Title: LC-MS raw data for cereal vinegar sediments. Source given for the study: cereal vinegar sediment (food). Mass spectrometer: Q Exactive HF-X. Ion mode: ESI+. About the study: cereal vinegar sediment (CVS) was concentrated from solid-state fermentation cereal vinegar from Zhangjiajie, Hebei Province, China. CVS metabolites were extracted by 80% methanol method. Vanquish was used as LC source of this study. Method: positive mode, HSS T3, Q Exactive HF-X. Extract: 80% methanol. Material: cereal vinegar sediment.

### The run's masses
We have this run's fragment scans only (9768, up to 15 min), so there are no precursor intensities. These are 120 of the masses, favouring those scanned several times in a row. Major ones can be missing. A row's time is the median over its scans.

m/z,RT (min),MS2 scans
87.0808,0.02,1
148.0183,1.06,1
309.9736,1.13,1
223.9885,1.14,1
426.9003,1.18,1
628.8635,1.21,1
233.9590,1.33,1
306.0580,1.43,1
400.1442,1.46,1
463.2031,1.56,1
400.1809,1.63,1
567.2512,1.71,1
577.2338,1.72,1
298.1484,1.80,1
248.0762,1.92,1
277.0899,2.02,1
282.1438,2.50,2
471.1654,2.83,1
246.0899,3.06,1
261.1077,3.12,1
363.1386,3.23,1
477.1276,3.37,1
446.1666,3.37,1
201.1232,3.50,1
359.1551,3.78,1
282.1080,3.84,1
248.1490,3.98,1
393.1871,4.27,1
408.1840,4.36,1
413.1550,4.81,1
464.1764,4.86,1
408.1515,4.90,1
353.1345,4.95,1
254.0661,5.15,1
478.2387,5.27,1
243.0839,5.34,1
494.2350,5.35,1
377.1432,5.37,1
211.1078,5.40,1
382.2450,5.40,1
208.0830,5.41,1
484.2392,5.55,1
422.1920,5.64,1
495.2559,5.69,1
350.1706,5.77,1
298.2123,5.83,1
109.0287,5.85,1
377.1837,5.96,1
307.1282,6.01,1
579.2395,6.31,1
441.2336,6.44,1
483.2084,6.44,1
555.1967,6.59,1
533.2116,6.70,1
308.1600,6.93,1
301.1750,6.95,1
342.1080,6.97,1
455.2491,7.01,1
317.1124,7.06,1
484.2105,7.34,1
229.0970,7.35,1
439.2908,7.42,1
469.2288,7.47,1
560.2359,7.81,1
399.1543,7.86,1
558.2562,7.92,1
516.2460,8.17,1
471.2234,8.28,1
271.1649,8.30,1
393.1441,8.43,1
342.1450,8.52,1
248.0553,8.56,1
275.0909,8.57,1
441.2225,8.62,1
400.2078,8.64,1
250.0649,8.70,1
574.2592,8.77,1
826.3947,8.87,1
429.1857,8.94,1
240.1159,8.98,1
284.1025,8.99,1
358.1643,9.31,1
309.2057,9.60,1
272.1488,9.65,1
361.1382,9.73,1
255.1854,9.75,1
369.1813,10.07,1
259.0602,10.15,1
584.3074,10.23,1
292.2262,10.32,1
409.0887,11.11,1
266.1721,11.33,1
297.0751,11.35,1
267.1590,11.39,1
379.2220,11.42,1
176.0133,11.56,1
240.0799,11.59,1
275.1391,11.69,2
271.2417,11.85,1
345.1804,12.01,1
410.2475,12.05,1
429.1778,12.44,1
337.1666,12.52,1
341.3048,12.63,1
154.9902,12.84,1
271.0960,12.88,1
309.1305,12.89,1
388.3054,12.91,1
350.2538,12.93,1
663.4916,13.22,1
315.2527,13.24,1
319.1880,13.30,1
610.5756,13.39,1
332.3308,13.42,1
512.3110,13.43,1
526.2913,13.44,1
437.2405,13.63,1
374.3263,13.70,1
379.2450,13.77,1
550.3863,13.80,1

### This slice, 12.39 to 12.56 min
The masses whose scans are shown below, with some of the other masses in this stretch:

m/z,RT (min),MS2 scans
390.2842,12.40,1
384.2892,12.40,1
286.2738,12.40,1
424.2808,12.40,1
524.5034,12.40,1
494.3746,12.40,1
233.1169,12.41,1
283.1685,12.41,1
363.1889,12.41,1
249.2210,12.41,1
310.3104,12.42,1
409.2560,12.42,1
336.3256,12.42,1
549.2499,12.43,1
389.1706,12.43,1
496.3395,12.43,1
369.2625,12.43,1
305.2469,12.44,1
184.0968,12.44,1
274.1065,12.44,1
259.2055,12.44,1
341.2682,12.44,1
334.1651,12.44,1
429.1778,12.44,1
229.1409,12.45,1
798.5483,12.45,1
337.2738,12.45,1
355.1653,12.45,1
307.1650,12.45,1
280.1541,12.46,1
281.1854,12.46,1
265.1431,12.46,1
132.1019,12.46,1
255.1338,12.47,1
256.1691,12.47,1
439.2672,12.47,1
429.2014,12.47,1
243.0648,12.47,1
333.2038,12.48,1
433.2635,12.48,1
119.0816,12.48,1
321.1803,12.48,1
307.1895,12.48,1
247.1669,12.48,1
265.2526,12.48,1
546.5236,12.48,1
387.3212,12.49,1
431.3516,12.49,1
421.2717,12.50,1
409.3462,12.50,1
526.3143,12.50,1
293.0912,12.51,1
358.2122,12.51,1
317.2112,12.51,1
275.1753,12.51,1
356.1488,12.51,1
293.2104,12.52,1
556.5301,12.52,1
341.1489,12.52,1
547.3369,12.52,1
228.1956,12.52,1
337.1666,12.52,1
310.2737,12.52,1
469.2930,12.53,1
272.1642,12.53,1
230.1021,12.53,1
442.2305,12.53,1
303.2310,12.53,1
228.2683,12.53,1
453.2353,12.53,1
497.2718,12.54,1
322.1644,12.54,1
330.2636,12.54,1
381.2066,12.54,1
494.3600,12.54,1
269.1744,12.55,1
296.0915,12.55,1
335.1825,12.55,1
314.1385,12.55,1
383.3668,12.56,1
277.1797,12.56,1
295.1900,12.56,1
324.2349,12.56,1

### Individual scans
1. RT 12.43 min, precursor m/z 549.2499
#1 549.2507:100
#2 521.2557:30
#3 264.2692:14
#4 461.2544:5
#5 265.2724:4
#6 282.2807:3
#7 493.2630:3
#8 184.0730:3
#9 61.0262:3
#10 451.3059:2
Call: No confident match or formula.

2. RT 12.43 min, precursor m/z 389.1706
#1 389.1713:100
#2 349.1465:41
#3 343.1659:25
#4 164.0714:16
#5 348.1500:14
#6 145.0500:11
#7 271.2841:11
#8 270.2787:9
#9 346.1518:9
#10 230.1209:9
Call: Precursor loses CH2O2 to 343.1659. By mass alone: 145.0500 C6H9O4+.

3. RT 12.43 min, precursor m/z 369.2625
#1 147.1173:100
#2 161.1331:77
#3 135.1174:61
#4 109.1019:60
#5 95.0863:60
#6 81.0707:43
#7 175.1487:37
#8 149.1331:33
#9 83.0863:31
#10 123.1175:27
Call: By mass alone: 161.1331 C12H17+, 149.1331 C11H17+, 147.1173 C11H15+, 135.1174 C10H15+, 123.1175 C9H15+, 109.1019 C8H13+, 95.0863 C7H11+, 83.0863 C6H11+, 81.0707 C6H9+. Formula candidates: C21H37O5+, score 0.34.

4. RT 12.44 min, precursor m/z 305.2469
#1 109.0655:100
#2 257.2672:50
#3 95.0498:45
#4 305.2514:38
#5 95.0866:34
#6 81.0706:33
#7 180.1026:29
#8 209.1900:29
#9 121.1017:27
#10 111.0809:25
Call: The ion is C20H33O2+. (p = 0.99).
Annotated peaks: 305.2514 precursor; 209.1900 C14H25O+ (loss of C6H8O); 121.1017 C9H13+ (loss of C11H20O2); 111.0809 C7H11O+ (loss of C13H22O); 109.0655 C7H9O+ (loss of C13H24O); 95.0866 C7H11+; 95.0498 C6H7O+; 81.0706 C6H9+

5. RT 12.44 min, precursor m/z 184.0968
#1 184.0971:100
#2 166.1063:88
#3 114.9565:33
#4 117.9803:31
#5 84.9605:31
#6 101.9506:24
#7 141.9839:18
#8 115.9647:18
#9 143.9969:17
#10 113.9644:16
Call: Best ion formula, uncertain: C9H14NO3+. Some main peaks are unassigned, so the spectrum may be mixed.

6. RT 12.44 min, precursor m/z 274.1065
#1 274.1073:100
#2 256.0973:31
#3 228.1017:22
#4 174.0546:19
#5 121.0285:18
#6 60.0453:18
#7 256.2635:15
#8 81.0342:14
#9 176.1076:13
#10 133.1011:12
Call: Best ion formula, uncertain: C15H16NO4+. This scan alone may not settle the call. (p = 0.75).
Annotated peaks: 274.1073 precursor; 256.0973 C15H14NO3+ (loss of H2O); 176.1076 C11H14NO+ (loss of C4H2O3); 133.1011 C10H13+ (loss of C5H3NO4); 121.0285 C7H5O2+ (loss of C8H11NO2); 81.0342 C5H5O+ (loss of C10H11NO3); 60.0453 C2H6NO+
Candidates for C15H15NO4 [M+H]+, with the chance of each: O=C(O)c1cccc(N2C(=O)C3CCCCC3C2=O)c1, p=0.11; something else, p=0.89

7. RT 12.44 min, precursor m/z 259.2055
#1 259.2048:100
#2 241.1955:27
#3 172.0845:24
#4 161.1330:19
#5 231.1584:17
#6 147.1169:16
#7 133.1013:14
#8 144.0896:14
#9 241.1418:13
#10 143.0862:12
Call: The ion is C18H27O+. (p = 0.97).
Annotated peaks: 259.2048 precursor; 241.1955 C18H25+ (loss of H2O); 161.1330 C12H17+ (loss of C6H10O); 147.1169 C11H15+ (loss of C7H12O); 143.0862 C11H11+ (loss of C7H16O); 133.1013 C10H13+ (loss of C8H14O)

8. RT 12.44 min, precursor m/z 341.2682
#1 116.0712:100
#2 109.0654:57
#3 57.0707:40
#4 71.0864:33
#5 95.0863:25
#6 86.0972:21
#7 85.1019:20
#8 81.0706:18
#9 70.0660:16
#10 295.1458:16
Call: By mass alone: 116.0712 C5H10NO2+, 109.0654 C7H9O+, 95.0863 C7H11+, 86.0972 C5H12N+, 85.1019 C6H13+, 81.0706 C6H9+, 70.0660 C4H8N+. Possible markers: 86.0972 (leucine or isoleucine immonium), 70.0660 (proline immonium).

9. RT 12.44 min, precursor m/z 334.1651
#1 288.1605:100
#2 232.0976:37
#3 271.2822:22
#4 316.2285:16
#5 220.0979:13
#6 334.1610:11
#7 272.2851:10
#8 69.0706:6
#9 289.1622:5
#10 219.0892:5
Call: Ion C18H24NO5+, likely [M+H]+ of C18H23NO5; structure open. (p = 0.95).
Annotated peaks: 288.1605 C17H22NO3+ (loss of CH2O2); 232.0976 C13H14NO3+ (loss of C5H10O2); 220.0979 C12H14NO3+ (loss of C6H10O2); 69.0706 C5H9+

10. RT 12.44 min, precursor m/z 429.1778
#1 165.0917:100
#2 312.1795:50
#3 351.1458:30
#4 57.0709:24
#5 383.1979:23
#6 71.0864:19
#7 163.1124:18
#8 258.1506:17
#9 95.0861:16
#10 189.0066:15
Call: By mass alone: 165.0917 C10H13O2+, 163.1124 C11H15O+, 95.0861 C7H11+.

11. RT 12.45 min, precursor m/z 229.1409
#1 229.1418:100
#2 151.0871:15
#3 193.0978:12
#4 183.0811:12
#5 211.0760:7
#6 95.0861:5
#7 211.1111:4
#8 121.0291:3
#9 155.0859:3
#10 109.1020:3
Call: Not annotated.

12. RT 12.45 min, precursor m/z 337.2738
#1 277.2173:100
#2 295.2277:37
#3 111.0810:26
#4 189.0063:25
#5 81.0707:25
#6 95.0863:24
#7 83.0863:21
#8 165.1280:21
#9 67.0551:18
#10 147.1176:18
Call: Best ion formula, uncertain: C21H37O3+. (p = 0.85).
Annotated peaks: 295.2277 C18H31O3+ (loss of C3H6); 277.2173 C18H29O2+ (loss of C3H8O); 165.1280 C11H17O+ (loss of C10H20O2); 147.1176 C11H15+ (loss of C10H22O3); 111.0810 C7H11O+; 95.0863 C7H11+; 83.0863 C6H11+; 81.0707 C6H9+; 67.0551 C5H7+

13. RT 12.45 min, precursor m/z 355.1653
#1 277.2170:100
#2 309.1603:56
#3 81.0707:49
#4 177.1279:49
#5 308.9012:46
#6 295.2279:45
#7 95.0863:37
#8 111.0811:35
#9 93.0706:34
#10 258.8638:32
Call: Best ion formula, uncertain: C20H23N2O4+. (p = 0.53).
Annotated peaks: 309.1603 C19H21N2O2+ (loss of CH2O2); 177.1279 C12H17O+ (loss of C8H6N2O3); 111.0811 C7H11O+; 95.0863 C7H11+; 93.0706 C7H9+; 81.0707 C6H9+

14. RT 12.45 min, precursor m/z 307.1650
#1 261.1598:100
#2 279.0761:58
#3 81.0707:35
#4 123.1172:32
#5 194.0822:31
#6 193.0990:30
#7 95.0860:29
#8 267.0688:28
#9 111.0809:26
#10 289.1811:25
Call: The ion is C16H23N2O4+. (p = 0.99).
Annotated peaks: 194.0822 C10H12NO3+ (loss of C6H11NO); 123.1172 C9H15+ (loss of C7H8N2O4); 111.0809 C7H11O+ (loss of C9H12N2O3); 95.0860 C7H11+; 81.0707 C6H9+

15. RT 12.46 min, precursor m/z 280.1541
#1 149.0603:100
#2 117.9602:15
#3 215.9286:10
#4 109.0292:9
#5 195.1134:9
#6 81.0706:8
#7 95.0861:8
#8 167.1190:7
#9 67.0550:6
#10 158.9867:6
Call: The ion is C15H22NO4+. (p = 1.00).
Annotated peaks: 149.0603 C9H9O2+ (loss of C6H13NO2); 109.0292 C6H5O2+ (loss of C9H17NO2); 95.0861 C7H11+ (loss of C8H11NO4); 81.0706 C6H9+ (loss of C9H13NO4); 67.0550 C5H7+

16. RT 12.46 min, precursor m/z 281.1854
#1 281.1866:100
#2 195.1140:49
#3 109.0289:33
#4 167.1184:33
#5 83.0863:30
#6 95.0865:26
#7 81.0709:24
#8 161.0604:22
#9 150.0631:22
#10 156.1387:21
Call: The ion is C15H25N2O3+. (p = 0.99).
Annotated peaks: 281.1866 precursor; 195.1140 C10H15N2O2+ (loss of C5H10O); 167.1184 C9H15N2O+ (loss of C6H10O2); 156.1387 C9H18NO+ (loss of C6H7NO2); 109.0289 C6H5O2+ (loss of C9H20N2O); 95.0865 C7H11+ (loss of C8H14N2O3); 83.0863 C6H11+ (loss of C9H14N2O3); 81.0709 C6H9+

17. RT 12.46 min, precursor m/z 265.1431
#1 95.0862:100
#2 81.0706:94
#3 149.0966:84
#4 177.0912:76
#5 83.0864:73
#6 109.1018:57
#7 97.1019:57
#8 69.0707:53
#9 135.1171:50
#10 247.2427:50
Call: The ion is C15H21O4+. (p = 1.00).
Annotated peaks: 177.0912 C11H13O2+ (loss of C4H8O2); 149.0966 C10H13O+ (loss of C5H8O3); 135.1171 C10H15+ (loss of C5H6O4); 109.1018 C8H13+ (loss of C7H8O4); 97.1019 C7H13+ (loss of C8H8O4); 95.0862 C7H11+ (loss of C8H10O4); 83.0864 C6H11+ (loss of C9H10O4); 81.0706 C6H9+ (loss of C9H12O4); 69.0707 C5H9+ (loss of C10H12O4)

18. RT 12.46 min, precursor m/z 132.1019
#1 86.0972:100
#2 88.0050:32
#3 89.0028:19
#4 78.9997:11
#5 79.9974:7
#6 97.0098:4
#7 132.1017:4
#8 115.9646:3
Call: Ion C6H14NO2+, likely [M+H]+ of C6H13NO2; structure open. (p = 0.98).
Annotated peaks: 132.1017 precursor; 86.0972 C5H12N+ (loss of CH2O2)
Candidates for C6H13NO2 [M+H]+, with the chance of each: Leucine, CC(C)CC(N)C(=O)O, p=0.13; Isoleucine, CCC(C)C(N)C(=O)O, p=0.06; Norleucine, CCCCC(N)C(=O)O, p=0.04; something else, p=0.77

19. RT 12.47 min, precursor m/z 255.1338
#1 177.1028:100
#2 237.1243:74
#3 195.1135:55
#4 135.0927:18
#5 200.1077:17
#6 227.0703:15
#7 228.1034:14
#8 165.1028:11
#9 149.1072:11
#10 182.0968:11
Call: Ion C12H19N2O4+, likely [M+H]+ of C12H18N2O4; structure open. (p = 0.92).
Annotated peaks: 237.1243 C12H17N2O3+ (loss of H2O); 195.1135 C10H15N2O2+ (loss of C2H4O2); 177.1028 C10H13N2O+ (loss of C2H6O3); 165.1028 C9H13N2O+ (loss of C3H6O3); 149.1072 C9H13N2+ (loss of C3H6O4); 135.0927 C8H11N2+ (loss of C4H8O4)

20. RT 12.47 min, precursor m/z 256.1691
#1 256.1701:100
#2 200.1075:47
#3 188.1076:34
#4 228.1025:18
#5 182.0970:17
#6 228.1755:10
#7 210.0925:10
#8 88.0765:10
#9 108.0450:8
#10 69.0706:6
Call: Best ion formula, uncertain: C17H22NO+. (p = 0.75).
Annotated peaks: 256.1701 precursor; 228.1755 C16H22N+ (loss of CO); 200.1075 C13H14NO+ (loss of C4H8); 188.1076 C12H14NO+ (loss of C5H8); 182.0970 C13H12N+ (loss of C4H10O); 108.0450 C6H6NO+ (loss of C11H16); 88.0765 C4H10NO+ (loss of C13H12); 69.0706 C5H9+ (loss of C12H13NO)

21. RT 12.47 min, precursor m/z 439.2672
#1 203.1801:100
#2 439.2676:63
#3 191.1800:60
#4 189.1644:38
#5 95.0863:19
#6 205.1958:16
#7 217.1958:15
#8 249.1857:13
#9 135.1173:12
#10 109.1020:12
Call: By mass alone: 135.1173 C10H15+, 109.1020 C8H13+, 95.0863 C7H11+.

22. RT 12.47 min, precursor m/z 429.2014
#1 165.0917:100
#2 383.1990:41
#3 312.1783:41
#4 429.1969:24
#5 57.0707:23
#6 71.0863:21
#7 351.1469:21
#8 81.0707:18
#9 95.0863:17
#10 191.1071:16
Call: Best ion formula, uncertain: C23H29N2O6+. (p = 0.53).
Annotated peaks: 383.1990 C22H27N2O4+ (loss of CH2O2); 351.1469 C21H21NO4+•; 191.1071 C12H15O2+; 165.0917 C10H13O2+; 95.0863 C7H11+; 81.0707 C6H9+; 71.0863 C5H11+; 57.0707 C4H9+

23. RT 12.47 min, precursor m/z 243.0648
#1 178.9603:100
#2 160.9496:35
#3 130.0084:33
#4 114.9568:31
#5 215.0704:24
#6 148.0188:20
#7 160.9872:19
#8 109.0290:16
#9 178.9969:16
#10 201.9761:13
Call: Precursor loses CO to 215.0704. By mass alone: 109.0290 C6H5O2+.

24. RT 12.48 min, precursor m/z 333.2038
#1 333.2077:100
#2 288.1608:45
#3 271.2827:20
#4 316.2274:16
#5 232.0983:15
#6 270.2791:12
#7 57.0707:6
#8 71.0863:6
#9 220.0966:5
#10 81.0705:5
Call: By mass alone: 81.0705 C6H9+, 71.0863 C5H11+, 57.0707 C4H9+.

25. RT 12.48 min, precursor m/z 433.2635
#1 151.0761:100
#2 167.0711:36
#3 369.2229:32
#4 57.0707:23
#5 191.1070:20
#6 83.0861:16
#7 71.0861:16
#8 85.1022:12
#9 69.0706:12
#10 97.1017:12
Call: By mass alone: 167.0711 C9H11O3+, 151.0761 C9H11O2+, 97.1017 C7H13+, 83.0861 C6H11+, 71.0861 C5H11+, 69.0706 C5H9+.

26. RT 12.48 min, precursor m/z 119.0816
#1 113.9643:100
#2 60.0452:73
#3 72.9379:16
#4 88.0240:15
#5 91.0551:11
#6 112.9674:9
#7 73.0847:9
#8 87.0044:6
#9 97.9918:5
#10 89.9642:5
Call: Best ion formula, uncertain: C4H11N2O2+. This spectrum alone may not be enough to confirm it. Some main peaks are unassigned, so the spectrum may be mixed.

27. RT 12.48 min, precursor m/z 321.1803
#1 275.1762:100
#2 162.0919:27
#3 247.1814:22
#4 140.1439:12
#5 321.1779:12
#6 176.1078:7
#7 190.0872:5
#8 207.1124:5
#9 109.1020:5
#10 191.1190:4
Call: The ion is C17H25N2O4+. (p = 0.99).
Annotated peaks: 275.1762 C16H23N2O2+ (loss of CH2O2); 247.1814 C15H23N2O+ (loss of C2H2O3); 191.1190 C11H15N2O+ (loss of C6H10O3); 190.0872 C11H12NO2+ (loss of C6H13NO2); 176.1078 C11H14NO+ (loss of C6H11NO3); 162.0919 C10H12NO+ (loss of C7H13NO3); 140.1439 C9H18N+ (loss of C8H7NO4); 109.1020 C8H13+

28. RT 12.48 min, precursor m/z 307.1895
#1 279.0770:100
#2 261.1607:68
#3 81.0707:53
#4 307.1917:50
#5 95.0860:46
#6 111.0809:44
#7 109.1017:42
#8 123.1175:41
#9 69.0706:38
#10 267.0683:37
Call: By mass alone: 123.1175 C9H15+, 111.0809 C7H11O+, 109.1017 C8H13+, 95.0860 C7H11+, 81.0707 C6H9+, 69.0706 C5H9+.

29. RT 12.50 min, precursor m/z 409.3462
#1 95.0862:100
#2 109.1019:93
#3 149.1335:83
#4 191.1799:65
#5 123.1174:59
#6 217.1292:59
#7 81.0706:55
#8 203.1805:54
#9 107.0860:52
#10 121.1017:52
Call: The ion is C29H45O+. (p = 0.92).
Annotated peaks: 203.1805 C15H23+; 191.1799 C14H23+; 149.1335 C11H17+; 123.1174 C9H15+; 121.1017 C9H13+; 109.1019 C8H13+; 107.0860 C8H11+; 95.0862 C7H11+; 81.0706 C6H9+

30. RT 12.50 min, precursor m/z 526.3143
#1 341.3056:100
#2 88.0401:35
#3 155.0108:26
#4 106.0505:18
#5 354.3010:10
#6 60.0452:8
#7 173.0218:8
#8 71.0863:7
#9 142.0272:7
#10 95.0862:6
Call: Tentative: LPS 18:0 (C24H48NO9P, [M+H]+). The spectrum gives chain length, not branching or attachment site.
Annotated peaks: 354.3010 C21H40NO3+ (loss of C3H9O6P); 341.3056 C21H41O3+ (loss of C3H8NO6P); 173.0218 C3H10O6P+; 155.0108 C3H8O5P+; 106.0505 C3H8NO3+; 95.0862 C7H11+

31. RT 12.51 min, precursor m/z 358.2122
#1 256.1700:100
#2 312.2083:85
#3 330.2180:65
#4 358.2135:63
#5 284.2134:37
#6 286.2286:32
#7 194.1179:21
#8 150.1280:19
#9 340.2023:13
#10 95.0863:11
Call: Formula C20H27N3O3 ([M+H]+), rings plus double bonds: 9. No structure assigned.
Annotated peaks: 358.2135 precursor; 340.2023 C20H26N3O2+ (loss of H2O); 330.2180 C19H28N3O2+ (loss of CO); 312.2083 C19H26N3O+ (loss of CH2O2); 286.2286 C18H28N3+ (loss of C2O3); 284.2134 C18H26N3+ (loss of C2H2O3); 256.1700 C17H22NO+ (loss of C3H6N2O2); 194.1179 C11H16NO2+ (loss of C9H12N2O); 150.1280 C10H16N+; 95.0863 C7H11+

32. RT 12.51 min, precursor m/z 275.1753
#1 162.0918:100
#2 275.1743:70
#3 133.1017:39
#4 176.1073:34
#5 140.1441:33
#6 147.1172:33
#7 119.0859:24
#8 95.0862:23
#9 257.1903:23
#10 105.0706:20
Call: Best ion formula, uncertain: C16H23N2O2+. (p = 0.53).
Annotated peaks: 275.1743 precursor; 176.1073 C11H14NO+ (loss of C5H9NO); 162.0918 C10H12NO+ (loss of C6H11NO); 147.1172 C11H15+ (loss of C5H8N2O2); 140.1441 C9H18N+ (loss of C7H5NO2); 133.1017 C10H13+ (loss of C6H10N2O2); 119.0859 C9H11+ (loss of C7H12N2O2); 105.0706 C8H9+ (loss of C8H14N2O2); 95.0862 C7H11+ (loss of C9H12N2O2)

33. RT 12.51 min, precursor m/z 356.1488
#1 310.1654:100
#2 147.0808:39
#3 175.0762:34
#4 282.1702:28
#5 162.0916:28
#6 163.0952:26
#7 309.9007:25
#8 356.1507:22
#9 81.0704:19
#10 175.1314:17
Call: Best ion formula, uncertain: C20H22NO5+.

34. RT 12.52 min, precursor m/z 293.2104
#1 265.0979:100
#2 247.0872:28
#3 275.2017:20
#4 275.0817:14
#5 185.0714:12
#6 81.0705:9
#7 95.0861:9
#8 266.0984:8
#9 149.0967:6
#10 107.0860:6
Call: Precursor loses H2O to 275.2017. By mass alone: 149.0967 C10H13O+, 107.0860 C8H11+, 95.0861 C7H11+, 81.0705 C6H9+.

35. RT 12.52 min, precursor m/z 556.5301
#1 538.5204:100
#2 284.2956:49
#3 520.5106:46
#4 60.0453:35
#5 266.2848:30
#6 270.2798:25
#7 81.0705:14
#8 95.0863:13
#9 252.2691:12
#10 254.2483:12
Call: Probably Cer 34:0;O3, C34H69NO4, as [M+H]+. (p = 0.88).
Annotated peaks: 538.5204 C34H68NO3+ (loss of H2O); 520.5106 C34H66NO2+ (loss of 2 H2O); 284.2956 C18H38NO+; 270.2798 C17H36NO+; 266.2848 C18H36N+; 254.2483 C16H32NO+; 252.2691 C17H34N+; 95.0863 C7H11+; 81.0705 C6H9+; 60.0453 C2H6NO+

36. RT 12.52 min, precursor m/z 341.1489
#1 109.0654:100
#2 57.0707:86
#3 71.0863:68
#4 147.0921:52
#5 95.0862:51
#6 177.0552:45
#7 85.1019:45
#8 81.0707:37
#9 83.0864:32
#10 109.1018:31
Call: By mass alone: 147.0921 C9H11N2+, 109.1018 C8H13+, 109.0654 C7H9O+, 95.0862 C7H11+, 85.1019 C6H13+, 83.0864 C6H11+, 81.0707 C6H9+, 71.0863 C5H11+.

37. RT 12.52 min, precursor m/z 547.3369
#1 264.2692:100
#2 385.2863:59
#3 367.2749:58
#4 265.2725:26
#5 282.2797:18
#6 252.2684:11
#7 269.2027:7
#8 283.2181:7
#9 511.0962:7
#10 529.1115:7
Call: Precursor loses C6H10O5 to 385.2863, C6H12O6 to 367.2749. Formula candidates: C30H47N2O7+, score 0.42.

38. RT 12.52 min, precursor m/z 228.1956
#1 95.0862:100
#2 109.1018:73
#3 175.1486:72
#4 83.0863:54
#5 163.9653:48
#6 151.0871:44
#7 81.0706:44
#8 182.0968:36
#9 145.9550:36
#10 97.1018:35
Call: The ion is C13H26NO2+. (p = 1.00).
Annotated peaks: 175.1486 C13H19+ (loss of 2 H2O + NH3); 109.1018 C8H13+ (loss of C5H13NO2); 97.1018 C7H13+ (loss of C6H13NO2); 95.0862 C7H11+ (loss of C6H15NO2); 83.0863 C6H11+ (loss of C7H15NO2); 81.0706 C6H9+ (loss of C7H17NO2)

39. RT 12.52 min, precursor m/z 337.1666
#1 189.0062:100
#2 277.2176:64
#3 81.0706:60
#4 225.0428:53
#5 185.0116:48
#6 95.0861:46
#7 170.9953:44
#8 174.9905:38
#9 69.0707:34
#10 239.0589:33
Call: Likely metal adduct ion. (p = 0.54)

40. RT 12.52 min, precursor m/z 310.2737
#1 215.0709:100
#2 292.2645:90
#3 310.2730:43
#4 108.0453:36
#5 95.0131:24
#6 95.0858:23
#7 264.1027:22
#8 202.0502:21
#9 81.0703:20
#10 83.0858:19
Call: The ion is C19H36NO2+. (p = 0.96).
Annotated peaks: 310.2730 precursor; 292.2645 C19H34NO+ (loss of H2O); 108.0453 C6H6NO+; 95.0858 C7H11+; 95.0131 C5H3O2+; 83.0858 C6H11+; 81.0703 C6H9+

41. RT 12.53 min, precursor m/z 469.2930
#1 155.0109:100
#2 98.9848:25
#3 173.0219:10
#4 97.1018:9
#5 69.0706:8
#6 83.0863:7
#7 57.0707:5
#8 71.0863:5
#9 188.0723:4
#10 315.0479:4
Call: Tentatively the lipid LPG O-16:1 (C22H45O8P, [M+H]+). (p = 0.67).
Annotated peaks: 173.0219 C3H10O6P+; 155.0109 C3H8O5P+; 98.9848 H4O4P+; 97.1018 C7H13+; 83.0863 C6H11+; 71.0863 C5H11+; 69.0706 C5H9+; 57.0707 C4H9+

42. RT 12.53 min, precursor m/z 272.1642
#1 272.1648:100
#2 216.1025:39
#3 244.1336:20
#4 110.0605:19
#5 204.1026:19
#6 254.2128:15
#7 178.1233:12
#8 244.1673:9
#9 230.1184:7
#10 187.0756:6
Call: The ion is C17H22NO2+. (p = 0.98).
Annotated peaks: 272.1648 precursor; 244.1336 C15H18NO2+ (loss of C2H4); 230.1184 C14H16NO2+ (loss of C3H6); 216.1025 C13H14NO2+ (loss of C4H8); 204.1026 C12H14NO2+ (loss of C5H8); 187.0756 C12H11O2+ (loss of C5H11N); 178.1233 C11H16NO+ (loss of C6H6O); 110.0605 C6H8NO+ (loss of C11H14O)

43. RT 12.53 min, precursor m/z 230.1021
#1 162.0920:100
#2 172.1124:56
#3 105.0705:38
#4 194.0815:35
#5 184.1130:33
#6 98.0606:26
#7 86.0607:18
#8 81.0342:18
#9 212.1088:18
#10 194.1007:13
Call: The ion is C10H16NO5+. This scan alone may not settle the call.

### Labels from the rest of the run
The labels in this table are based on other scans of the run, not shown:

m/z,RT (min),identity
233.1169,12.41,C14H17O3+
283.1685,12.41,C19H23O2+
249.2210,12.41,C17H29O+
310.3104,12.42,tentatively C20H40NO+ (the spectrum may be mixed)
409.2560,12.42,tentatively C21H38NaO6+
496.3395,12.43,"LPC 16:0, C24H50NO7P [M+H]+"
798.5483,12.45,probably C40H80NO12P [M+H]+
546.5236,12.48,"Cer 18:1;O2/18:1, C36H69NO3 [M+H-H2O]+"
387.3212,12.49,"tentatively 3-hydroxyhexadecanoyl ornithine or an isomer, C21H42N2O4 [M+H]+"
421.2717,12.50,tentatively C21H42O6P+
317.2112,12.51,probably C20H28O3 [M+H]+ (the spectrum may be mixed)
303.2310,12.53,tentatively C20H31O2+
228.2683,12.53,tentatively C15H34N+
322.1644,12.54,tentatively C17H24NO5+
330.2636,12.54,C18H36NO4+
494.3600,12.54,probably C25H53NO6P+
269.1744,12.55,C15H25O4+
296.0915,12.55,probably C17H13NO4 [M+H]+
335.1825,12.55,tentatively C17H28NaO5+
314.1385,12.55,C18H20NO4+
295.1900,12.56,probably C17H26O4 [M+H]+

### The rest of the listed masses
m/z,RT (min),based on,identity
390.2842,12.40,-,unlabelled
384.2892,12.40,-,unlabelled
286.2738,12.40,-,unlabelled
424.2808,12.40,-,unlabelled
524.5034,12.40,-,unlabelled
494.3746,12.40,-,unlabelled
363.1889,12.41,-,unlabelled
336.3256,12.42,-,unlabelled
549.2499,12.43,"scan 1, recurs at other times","unlabelled (perhaps background, or a peak's tail)"
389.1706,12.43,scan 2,unlabelled
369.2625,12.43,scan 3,unlabelled
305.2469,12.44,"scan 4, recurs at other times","C20H33O2+ (perhaps background, or a peak's tail)"
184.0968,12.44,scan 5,tentatively C9H14NO3+ (the spectrum may be mixed)
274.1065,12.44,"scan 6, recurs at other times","tentatively C15H16NO4+ (perhaps background, or a peak's tail)"
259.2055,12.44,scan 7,C18H27O+
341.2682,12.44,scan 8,unlabelled
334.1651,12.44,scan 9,probably C18H23NO5 [M+H]+
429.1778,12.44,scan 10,unlabelled
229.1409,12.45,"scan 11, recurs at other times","unlabelled (perhaps background, or a peak's tail)"
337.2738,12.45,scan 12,tentatively C21H37O3+
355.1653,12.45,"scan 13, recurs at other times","tentatively C20H23N2O4+ (perhaps background, or a peak's tail)"
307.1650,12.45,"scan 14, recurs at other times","C16H23N2O4+ (perhaps background, or a peak's tail)"
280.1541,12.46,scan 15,C15H22NO4+
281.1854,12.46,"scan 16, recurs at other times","C15H25N2O3+ (perhaps background, or a peak's tail)"
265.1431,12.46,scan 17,C15H21O4+
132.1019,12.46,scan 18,probably C6H13NO2 [M+H]+
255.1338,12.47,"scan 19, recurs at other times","probably C12H18N2O4 [M+H]+ (perhaps background, or a peak's tail)"
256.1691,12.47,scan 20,tentatively C17H22NO+
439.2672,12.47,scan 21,unlabelled
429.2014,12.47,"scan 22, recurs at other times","tentatively C23H29N2O6+ (perhaps background, or a peak's tail)"
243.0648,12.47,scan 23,unlabelled
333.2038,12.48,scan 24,unlabelled
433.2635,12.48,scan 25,unlabelled
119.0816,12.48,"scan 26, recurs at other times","tentatively C4H11N2O2+ (the spectrum may be mixed) (perhaps background, or a peak's tail)"
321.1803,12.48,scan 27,C17H25N2O4+
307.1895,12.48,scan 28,unlabelled
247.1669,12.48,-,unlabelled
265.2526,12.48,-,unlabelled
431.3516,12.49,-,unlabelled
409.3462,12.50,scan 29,C29H45O+
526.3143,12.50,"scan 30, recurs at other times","tentatively LPS 18:0 or an isomer, C24H48NO9P [M+H]+ (perhaps background, or a peak's tail)"
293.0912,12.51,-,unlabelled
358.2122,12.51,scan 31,probably C20H27N3O3 [M+H]+
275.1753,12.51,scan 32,tentatively C16H23N2O2+
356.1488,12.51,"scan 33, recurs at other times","tentatively C20H22NO5+ (perhaps background, or a peak's tail)"
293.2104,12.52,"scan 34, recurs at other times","unlabelled (perhaps background, or a peak's tail)"
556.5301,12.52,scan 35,"likely Cer 34:0;O3, C34H69NO4 [M+H]+"
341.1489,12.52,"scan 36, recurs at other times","unlabelled (perhaps background, or a peak's tail)"
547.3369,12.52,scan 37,unlabelled
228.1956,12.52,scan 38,C13H26NO2+
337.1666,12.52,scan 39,probably a metal adduct ion
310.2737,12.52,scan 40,C19H36NO2+
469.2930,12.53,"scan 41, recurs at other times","tentatively LPG O-16:1, C22H45O8P [M+H]+ (perhaps background, or a peak's tail)"
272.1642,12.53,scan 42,C17H22NO2+
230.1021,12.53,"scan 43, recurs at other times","probably C10H16NO5+ (perhaps background, or a peak's tail)"
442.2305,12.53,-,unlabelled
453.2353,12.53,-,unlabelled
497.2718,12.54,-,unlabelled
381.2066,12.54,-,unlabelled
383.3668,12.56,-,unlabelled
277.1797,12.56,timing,probably [M+H-H2O]+ of the molecule that gives 295.1900 (C17H26O4)
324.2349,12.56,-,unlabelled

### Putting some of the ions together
- At 12.56 min, 2 masses probably come from one molecule, C17H26O4: 295.1900 [M+H]+ and 277.1797 [M+H-H2O]+.